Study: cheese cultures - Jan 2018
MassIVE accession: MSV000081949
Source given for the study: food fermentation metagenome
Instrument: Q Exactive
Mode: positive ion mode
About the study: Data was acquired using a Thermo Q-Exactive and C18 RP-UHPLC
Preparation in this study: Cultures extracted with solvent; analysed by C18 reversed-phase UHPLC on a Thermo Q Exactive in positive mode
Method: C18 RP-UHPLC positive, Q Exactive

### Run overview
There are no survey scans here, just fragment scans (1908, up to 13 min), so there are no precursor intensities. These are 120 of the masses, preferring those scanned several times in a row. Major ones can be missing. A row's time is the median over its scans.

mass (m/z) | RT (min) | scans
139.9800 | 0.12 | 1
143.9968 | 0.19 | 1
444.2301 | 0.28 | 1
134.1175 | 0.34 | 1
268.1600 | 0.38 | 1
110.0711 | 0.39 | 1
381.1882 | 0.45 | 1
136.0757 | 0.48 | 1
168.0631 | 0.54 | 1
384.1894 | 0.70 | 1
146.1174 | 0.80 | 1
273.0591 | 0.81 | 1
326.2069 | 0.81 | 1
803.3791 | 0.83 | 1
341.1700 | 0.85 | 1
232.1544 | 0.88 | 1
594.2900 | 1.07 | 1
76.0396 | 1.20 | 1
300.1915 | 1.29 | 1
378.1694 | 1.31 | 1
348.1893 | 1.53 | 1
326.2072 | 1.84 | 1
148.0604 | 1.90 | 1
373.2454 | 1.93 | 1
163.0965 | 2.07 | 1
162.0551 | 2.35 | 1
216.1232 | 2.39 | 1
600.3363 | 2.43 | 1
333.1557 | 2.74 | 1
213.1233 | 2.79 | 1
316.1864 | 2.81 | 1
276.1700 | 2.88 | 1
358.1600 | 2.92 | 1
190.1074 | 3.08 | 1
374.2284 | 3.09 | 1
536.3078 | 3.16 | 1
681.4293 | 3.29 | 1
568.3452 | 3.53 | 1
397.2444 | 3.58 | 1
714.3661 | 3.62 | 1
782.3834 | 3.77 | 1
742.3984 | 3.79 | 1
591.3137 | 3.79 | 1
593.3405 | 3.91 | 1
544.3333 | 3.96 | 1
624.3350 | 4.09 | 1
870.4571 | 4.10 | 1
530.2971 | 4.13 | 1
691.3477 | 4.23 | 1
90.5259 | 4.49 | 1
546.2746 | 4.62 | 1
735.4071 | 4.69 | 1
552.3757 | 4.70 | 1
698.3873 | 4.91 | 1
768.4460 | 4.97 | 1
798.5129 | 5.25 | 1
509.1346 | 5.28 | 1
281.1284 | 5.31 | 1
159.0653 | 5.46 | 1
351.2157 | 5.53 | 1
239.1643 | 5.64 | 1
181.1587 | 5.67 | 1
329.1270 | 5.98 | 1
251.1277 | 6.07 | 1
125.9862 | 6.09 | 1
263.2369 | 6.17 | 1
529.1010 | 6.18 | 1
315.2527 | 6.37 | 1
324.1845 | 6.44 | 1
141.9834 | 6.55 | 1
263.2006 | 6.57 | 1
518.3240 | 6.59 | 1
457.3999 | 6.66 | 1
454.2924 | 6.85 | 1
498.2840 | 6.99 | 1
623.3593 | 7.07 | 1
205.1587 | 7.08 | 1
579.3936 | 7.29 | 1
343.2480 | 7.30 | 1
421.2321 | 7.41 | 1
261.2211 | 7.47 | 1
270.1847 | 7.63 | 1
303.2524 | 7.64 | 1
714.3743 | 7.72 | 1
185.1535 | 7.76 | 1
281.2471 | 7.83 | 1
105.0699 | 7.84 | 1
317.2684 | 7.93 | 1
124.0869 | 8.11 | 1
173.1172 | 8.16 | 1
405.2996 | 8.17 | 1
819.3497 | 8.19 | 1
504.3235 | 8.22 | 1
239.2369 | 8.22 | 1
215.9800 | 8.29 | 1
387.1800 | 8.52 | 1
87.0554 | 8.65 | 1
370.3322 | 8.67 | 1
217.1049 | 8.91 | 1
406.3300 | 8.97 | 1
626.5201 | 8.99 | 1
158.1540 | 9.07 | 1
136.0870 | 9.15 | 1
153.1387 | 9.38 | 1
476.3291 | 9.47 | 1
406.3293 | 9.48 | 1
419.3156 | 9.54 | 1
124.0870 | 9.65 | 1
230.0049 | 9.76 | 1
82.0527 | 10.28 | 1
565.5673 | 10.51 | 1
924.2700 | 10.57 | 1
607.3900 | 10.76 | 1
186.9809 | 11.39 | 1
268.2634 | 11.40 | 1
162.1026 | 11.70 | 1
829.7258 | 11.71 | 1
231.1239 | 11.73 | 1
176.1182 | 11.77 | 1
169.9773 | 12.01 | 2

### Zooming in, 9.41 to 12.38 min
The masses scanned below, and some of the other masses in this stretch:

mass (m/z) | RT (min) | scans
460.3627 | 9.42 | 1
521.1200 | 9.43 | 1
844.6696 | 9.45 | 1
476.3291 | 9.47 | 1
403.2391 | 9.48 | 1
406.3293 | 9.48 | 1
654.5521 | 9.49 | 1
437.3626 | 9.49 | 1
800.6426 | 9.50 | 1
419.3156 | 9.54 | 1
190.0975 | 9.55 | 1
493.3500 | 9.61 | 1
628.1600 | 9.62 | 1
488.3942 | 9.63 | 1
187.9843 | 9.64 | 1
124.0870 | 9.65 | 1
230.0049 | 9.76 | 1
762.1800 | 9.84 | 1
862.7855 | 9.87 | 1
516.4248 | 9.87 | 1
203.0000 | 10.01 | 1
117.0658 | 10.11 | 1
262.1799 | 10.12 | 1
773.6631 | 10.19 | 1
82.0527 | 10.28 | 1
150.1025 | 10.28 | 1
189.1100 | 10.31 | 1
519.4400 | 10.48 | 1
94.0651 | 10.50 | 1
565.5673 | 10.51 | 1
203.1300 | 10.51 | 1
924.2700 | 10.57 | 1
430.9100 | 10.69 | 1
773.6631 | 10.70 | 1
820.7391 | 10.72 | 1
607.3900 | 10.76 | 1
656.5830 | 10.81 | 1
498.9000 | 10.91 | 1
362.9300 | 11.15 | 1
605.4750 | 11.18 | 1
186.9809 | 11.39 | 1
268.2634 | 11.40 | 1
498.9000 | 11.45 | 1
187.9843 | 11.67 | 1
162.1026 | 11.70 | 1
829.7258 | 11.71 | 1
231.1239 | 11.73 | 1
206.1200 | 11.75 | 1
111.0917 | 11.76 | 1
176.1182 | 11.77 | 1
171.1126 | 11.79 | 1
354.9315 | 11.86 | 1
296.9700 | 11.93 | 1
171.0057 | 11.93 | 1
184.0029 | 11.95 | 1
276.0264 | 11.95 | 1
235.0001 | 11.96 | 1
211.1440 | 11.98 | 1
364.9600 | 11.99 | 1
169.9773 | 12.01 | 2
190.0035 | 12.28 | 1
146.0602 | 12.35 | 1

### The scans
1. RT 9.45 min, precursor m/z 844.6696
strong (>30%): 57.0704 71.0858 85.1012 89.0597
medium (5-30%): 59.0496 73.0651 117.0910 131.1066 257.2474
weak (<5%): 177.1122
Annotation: Ion C44H94NO13+, likely [M+NH4]+ of C44H90O13; structure open. Likely class: Organooxygen compounds.
Annotated peaks: 57.0704 C4H9+; 59.0496 C3H7O+; 71.0858 C5H11+; 73.0651 C4H9O+; 85.1012 C6H13+; 117.0910 C6H13O2+; 131.1066 C7H15O2+; 257.2474 C16H33O2+
Candidates for C44H90O13 [M+NH4]+, with the chance of each: CCCCCCCCCCCCOCCOCCOCCOCCOCCOCCOCCOCCOCCOCCOCCOCCOCCCCCCCC, p=0.05; CCCCCCCCCCCCCCOCC(C)OCC(C)OCC(C)OCC(C)OCC(C)OCC(C)OCCOCCOCCOCCOCCOCCO, p=0.05; none of these, p=0.90

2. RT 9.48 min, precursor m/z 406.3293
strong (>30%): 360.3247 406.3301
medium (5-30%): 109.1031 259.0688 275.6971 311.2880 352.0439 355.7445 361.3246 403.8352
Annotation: Ion formula probably C23H45NNaO3+. Another ion of the same compound would help confirm this.
Annotated peaks: 360.3247 C22H43NNaO+ (CH2O2 lost); 406.3301 C23H45NNaO3+ (precursor)

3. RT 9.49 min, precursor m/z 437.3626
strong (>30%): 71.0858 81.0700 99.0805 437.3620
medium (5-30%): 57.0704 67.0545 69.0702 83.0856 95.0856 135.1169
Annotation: The ion is C27H49O4+. Likely class: Glycerolipids.
Annotated peaks: 57.0704 C4H9+; 67.0545 C5H7+; 69.0702 C5H9+; 71.0858 C5H11+; 81.0700 C6H9+; 83.0856 C6H11+; 95.0856 C7H11+; 99.0805 C6H11O+; 135.1169 C10H15+; 437.3620 C27H49O4+ (precursor)

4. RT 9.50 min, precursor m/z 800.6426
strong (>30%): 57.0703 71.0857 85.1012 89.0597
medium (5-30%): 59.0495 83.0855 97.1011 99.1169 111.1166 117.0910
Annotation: Ion C42H90NO12+, likely [M+NH4]+ of C42H86O12; structure open.
Annotated peaks: 57.0703 C4H9+; 59.0495 C3H7O+; 71.0857 C5H11+; 83.0855 C6H11+; 85.1012 C6H13+; 97.1011 C7H13+; 99.1169 C7H15+; 111.1166 C8H15+; 117.0910 C6H13O2+

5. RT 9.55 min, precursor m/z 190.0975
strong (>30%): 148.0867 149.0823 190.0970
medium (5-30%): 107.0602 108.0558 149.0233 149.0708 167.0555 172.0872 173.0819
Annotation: The ion is C10H12N3O+.
Annotated peaks: 107.0602 C6H7N2+ (C4H5NO lost); 108.0558 C5H6N3+ (C5H6O lost); 148.0867 C8H10N3+ (C2H2O lost); 149.0708 C8H9N2O+ (C2H3N lost); 172.0872 C10H10N3+ (H2O lost); 190.0970 C10H12N3O+ (precursor)

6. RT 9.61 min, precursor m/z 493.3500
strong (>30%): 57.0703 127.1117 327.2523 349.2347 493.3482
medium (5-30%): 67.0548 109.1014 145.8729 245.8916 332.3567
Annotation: Ion formula probably C27H50NaO6+.
Annotated peaks: 57.0703 C4H9+; 67.0548 C5H7+; 109.1014 C8H13+; 127.1117 C8H15O+; 327.2523 C19H35O4+ (C8H15NaO2 lost); 349.2347 C19H34NaO4+ (C8H16O2 lost); 493.3482 C27H50NaO6+ (precursor)

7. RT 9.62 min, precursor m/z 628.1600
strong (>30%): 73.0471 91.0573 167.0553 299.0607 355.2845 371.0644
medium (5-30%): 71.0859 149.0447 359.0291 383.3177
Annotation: Fragments with one fitting formula: 149.0447 C5H9O5+, 71.0859 C5H11+.

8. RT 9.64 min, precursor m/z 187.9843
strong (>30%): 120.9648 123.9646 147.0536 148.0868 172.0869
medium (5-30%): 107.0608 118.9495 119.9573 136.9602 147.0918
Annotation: Reads as inorganic or metal-containing ion. A better scan would help confirm this.

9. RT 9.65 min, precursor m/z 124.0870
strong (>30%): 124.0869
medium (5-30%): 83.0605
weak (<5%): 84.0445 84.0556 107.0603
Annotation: The ion is C6H10N3+.
Annotated peaks: 83.0605 C4H7N2+ (C2H3N lost); 84.0556 C3H6N3+ (C3H4 lost); 107.0603 C6H7N2+ (NH3 lost); 124.0869 C6H10N3+ (precursor)

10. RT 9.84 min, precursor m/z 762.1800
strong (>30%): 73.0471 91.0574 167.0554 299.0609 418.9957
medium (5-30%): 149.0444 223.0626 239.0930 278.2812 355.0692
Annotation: Reads as siloxane background ion.

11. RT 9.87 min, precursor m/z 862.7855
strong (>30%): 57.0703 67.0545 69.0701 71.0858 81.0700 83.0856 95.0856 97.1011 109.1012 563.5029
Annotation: triacylglycerol; TG 51:2; C54H100O6; [M+NH4]+.
Annotated peaks: 57.0703 C4H9+; 67.0545 C5H7+; 69.0701 C5H9+; 71.0858 C5H11+; 81.0700 C6H9+; 83.0856 C6H11+; 95.0856 C7H11+; 97.1011 C7H13+; 109.1012 C8H13+; 563.5029 C36H67O4+

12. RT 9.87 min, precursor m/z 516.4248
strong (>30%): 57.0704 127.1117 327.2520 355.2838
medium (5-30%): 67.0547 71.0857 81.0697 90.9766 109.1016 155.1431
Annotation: Ion C29H58NO6+, likely [M+NH4]+ of C29H54O6; structure open. Likely class: Glycerolipids.
Annotated peaks: 57.0704 C4H9+; 67.0547 C5H7+; 71.0857 C5H11+; 81.0697 C6H9+; 109.1016 C8H13+; 127.1117 C8H15O+; 155.1431 C10H19O+; 327.2520 C19H35O4+ (C10H23NO2 lost); 355.2838 C21H39O4+ (C8H19NO2 lost)

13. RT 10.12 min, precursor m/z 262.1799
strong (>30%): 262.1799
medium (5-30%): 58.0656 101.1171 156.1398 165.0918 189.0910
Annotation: The ion is C16H24NO2+.
Annotated peaks: 58.0656 C3H8N+; 165.0918 C10H13O2+ (C6H11N lost); 189.0910 C12H13O2+ (C4H11N lost); 262.1799 C16H24NO2+ (precursor)

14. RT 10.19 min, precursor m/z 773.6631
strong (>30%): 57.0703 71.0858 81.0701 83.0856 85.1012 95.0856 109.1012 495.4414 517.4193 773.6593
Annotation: Ion formula probably C47H90NaO6+.
Annotated peaks: 57.0703 C4H9+; 71.0858 C5H11+; 81.0701 C6H9+; 83.0856 C6H11+; 85.1012 C6H13+; 95.0856 C7H11+; 109.1012 C8H13+; 495.4414 C31H59O4+; 773.6593 C47H90NaO6+ (precursor)

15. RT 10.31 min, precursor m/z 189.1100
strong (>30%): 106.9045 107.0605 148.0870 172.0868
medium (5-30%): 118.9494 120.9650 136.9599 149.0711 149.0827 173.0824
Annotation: Fragments with one fitting formula: 107.0605 C6H7N2+.

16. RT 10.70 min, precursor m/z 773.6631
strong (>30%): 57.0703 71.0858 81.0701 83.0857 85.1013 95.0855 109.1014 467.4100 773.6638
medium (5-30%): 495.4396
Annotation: Ion formula probably C47H90NaO6+.
Annotated peaks: 57.0703 C4H9+; 71.0858 C5H11+; 81.0701 C6H9+; 83.0857 C6H11+; 85.1013 C6H13+; 95.0855 C7H11+; 109.1014 C8H13+; 467.4100 C29H55O4+; 773.6638 C47H90NaO6+ (precursor)

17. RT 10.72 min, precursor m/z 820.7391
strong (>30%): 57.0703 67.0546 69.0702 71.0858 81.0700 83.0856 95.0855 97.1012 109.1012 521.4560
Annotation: [M+NH4]+ of TG 48:2, C51H94O6 (rule-based lipid annotation).
Annotated peaks: 57.0703 C4H9+; 67.0546 C5H7+; 69.0702 C5H9+; 71.0858 C5H11+; 81.0700 C6H9+; 83.0856 C6H11+; 95.0855 C7H11+; 97.1012 C7H13+; 109.1012 C8H13+; 521.4560 C33H61O4+

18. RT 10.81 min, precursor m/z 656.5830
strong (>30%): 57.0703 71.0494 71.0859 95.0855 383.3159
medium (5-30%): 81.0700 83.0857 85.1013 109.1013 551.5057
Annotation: The ion is C39H78NO6+. Likely class: Glycerolipids.
Annotated peaks: 57.0703 C4H9+; 71.0494 C4H7O+; 71.0859 C5H11+; 81.0700 C6H9+; 83.0857 C6H11+; 85.1013 C6H13+; 95.0855 C7H11+; 109.1013 C8H13+; 383.3159 C23H43O4+; 551.5057 C38H65NO+•

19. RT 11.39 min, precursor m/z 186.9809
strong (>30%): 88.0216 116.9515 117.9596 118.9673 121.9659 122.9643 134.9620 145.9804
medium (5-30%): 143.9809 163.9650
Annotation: Reads as inorganic or metal-containing ion.

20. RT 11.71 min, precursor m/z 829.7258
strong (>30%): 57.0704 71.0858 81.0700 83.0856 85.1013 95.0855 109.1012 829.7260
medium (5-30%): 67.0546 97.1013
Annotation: Ion formula probably C51H98NaO6+.
Annotated peaks: 57.0704 C4H9+; 67.0546 C5H7+; 71.0858 C5H11+; 81.0700 C6H9+; 83.0856 C6H11+; 85.1013 C6H13+; 95.0855 C7H11+; 97.1013 C7H13+; 109.1012 C8H13+; 829.7260 C51H98NaO6+ (precursor)

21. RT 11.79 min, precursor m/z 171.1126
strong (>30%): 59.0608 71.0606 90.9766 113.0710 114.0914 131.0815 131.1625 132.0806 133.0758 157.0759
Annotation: Ion formula probably C8H15N2O2+.

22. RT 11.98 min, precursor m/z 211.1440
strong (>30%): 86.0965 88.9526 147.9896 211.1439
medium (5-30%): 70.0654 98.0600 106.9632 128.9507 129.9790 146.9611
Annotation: The ion is C11H19N2O2+. Some main peaks are unassigned, so the spectrum may be mixed.

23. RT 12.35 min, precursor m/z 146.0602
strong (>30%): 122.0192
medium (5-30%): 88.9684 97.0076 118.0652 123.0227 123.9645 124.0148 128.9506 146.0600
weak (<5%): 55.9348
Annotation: The ion is C9H8NO+. A better scan would help confirm this. Some main peaks are unassigned, so the spectrum may be mixed.

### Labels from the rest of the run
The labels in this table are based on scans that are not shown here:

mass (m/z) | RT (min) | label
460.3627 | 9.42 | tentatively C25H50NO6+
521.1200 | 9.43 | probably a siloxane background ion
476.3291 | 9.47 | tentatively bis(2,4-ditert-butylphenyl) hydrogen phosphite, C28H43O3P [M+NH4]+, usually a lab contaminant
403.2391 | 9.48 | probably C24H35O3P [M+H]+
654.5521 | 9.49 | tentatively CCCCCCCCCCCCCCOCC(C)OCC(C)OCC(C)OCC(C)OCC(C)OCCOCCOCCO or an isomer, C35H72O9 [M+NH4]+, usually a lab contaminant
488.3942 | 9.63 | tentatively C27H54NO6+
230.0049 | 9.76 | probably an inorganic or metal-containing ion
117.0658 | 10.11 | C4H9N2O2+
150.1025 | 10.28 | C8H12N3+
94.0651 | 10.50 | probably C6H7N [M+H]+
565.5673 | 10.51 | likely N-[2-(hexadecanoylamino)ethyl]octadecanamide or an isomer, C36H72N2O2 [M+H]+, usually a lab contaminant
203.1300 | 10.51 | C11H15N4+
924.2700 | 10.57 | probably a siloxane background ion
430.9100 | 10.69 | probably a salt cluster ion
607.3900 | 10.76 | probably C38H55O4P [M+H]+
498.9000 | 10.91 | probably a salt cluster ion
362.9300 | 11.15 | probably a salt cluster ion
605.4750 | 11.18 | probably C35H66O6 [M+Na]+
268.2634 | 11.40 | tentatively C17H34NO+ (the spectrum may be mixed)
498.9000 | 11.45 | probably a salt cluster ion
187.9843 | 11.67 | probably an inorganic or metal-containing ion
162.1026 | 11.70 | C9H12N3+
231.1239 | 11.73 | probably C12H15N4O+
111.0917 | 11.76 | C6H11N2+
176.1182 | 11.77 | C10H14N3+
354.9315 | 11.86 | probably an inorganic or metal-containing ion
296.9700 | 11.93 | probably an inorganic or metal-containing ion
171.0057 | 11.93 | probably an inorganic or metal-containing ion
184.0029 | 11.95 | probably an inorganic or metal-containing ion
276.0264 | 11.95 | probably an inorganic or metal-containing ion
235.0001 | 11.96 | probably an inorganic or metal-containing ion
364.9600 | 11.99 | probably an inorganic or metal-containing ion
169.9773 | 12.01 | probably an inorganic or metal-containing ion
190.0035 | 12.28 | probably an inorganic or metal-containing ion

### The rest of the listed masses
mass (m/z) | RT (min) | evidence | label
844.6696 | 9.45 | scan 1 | probably C44H90O13 [M+NH4]+
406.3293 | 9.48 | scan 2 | tentatively C23H45NNaO3+
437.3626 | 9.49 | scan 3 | C27H49O4+
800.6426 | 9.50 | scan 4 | probably C42H86O12 [M+NH4]+
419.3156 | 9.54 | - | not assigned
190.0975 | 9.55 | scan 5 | C10H12N3O+
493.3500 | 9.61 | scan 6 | tentatively C27H50NaO6+
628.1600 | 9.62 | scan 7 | not assigned
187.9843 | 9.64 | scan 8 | probably an inorganic or metal-containing ion
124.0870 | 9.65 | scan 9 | C6H10N3+
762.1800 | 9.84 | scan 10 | probably a siloxane background ion
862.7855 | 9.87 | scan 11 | TG 51:2, C54H100O6 [M+NH4]+
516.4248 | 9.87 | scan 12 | probably C29H54O6 [M+NH4]+
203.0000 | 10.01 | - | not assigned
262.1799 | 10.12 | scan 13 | C16H24NO2+
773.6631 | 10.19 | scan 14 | tentatively C47H90NaO6+
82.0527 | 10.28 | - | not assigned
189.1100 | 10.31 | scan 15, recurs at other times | not assigned (perhaps background, or a peak's tail)
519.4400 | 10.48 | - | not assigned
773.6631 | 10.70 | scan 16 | tentatively C47H90NaO6+
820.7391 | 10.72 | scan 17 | TG 48:2, C51H94O6 [M+NH4]+
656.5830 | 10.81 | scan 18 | C39H78NO6+
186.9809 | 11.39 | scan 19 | probably an inorganic or metal-containing ion
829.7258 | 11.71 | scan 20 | tentatively C51H98NaO6+
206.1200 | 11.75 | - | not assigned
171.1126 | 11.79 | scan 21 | tentatively C8H15N2O2+
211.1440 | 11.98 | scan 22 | probably C11H19N2O2+ (the spectrum may be mixed)
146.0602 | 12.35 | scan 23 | probably C9H8NO+ (the spectrum may be mixed)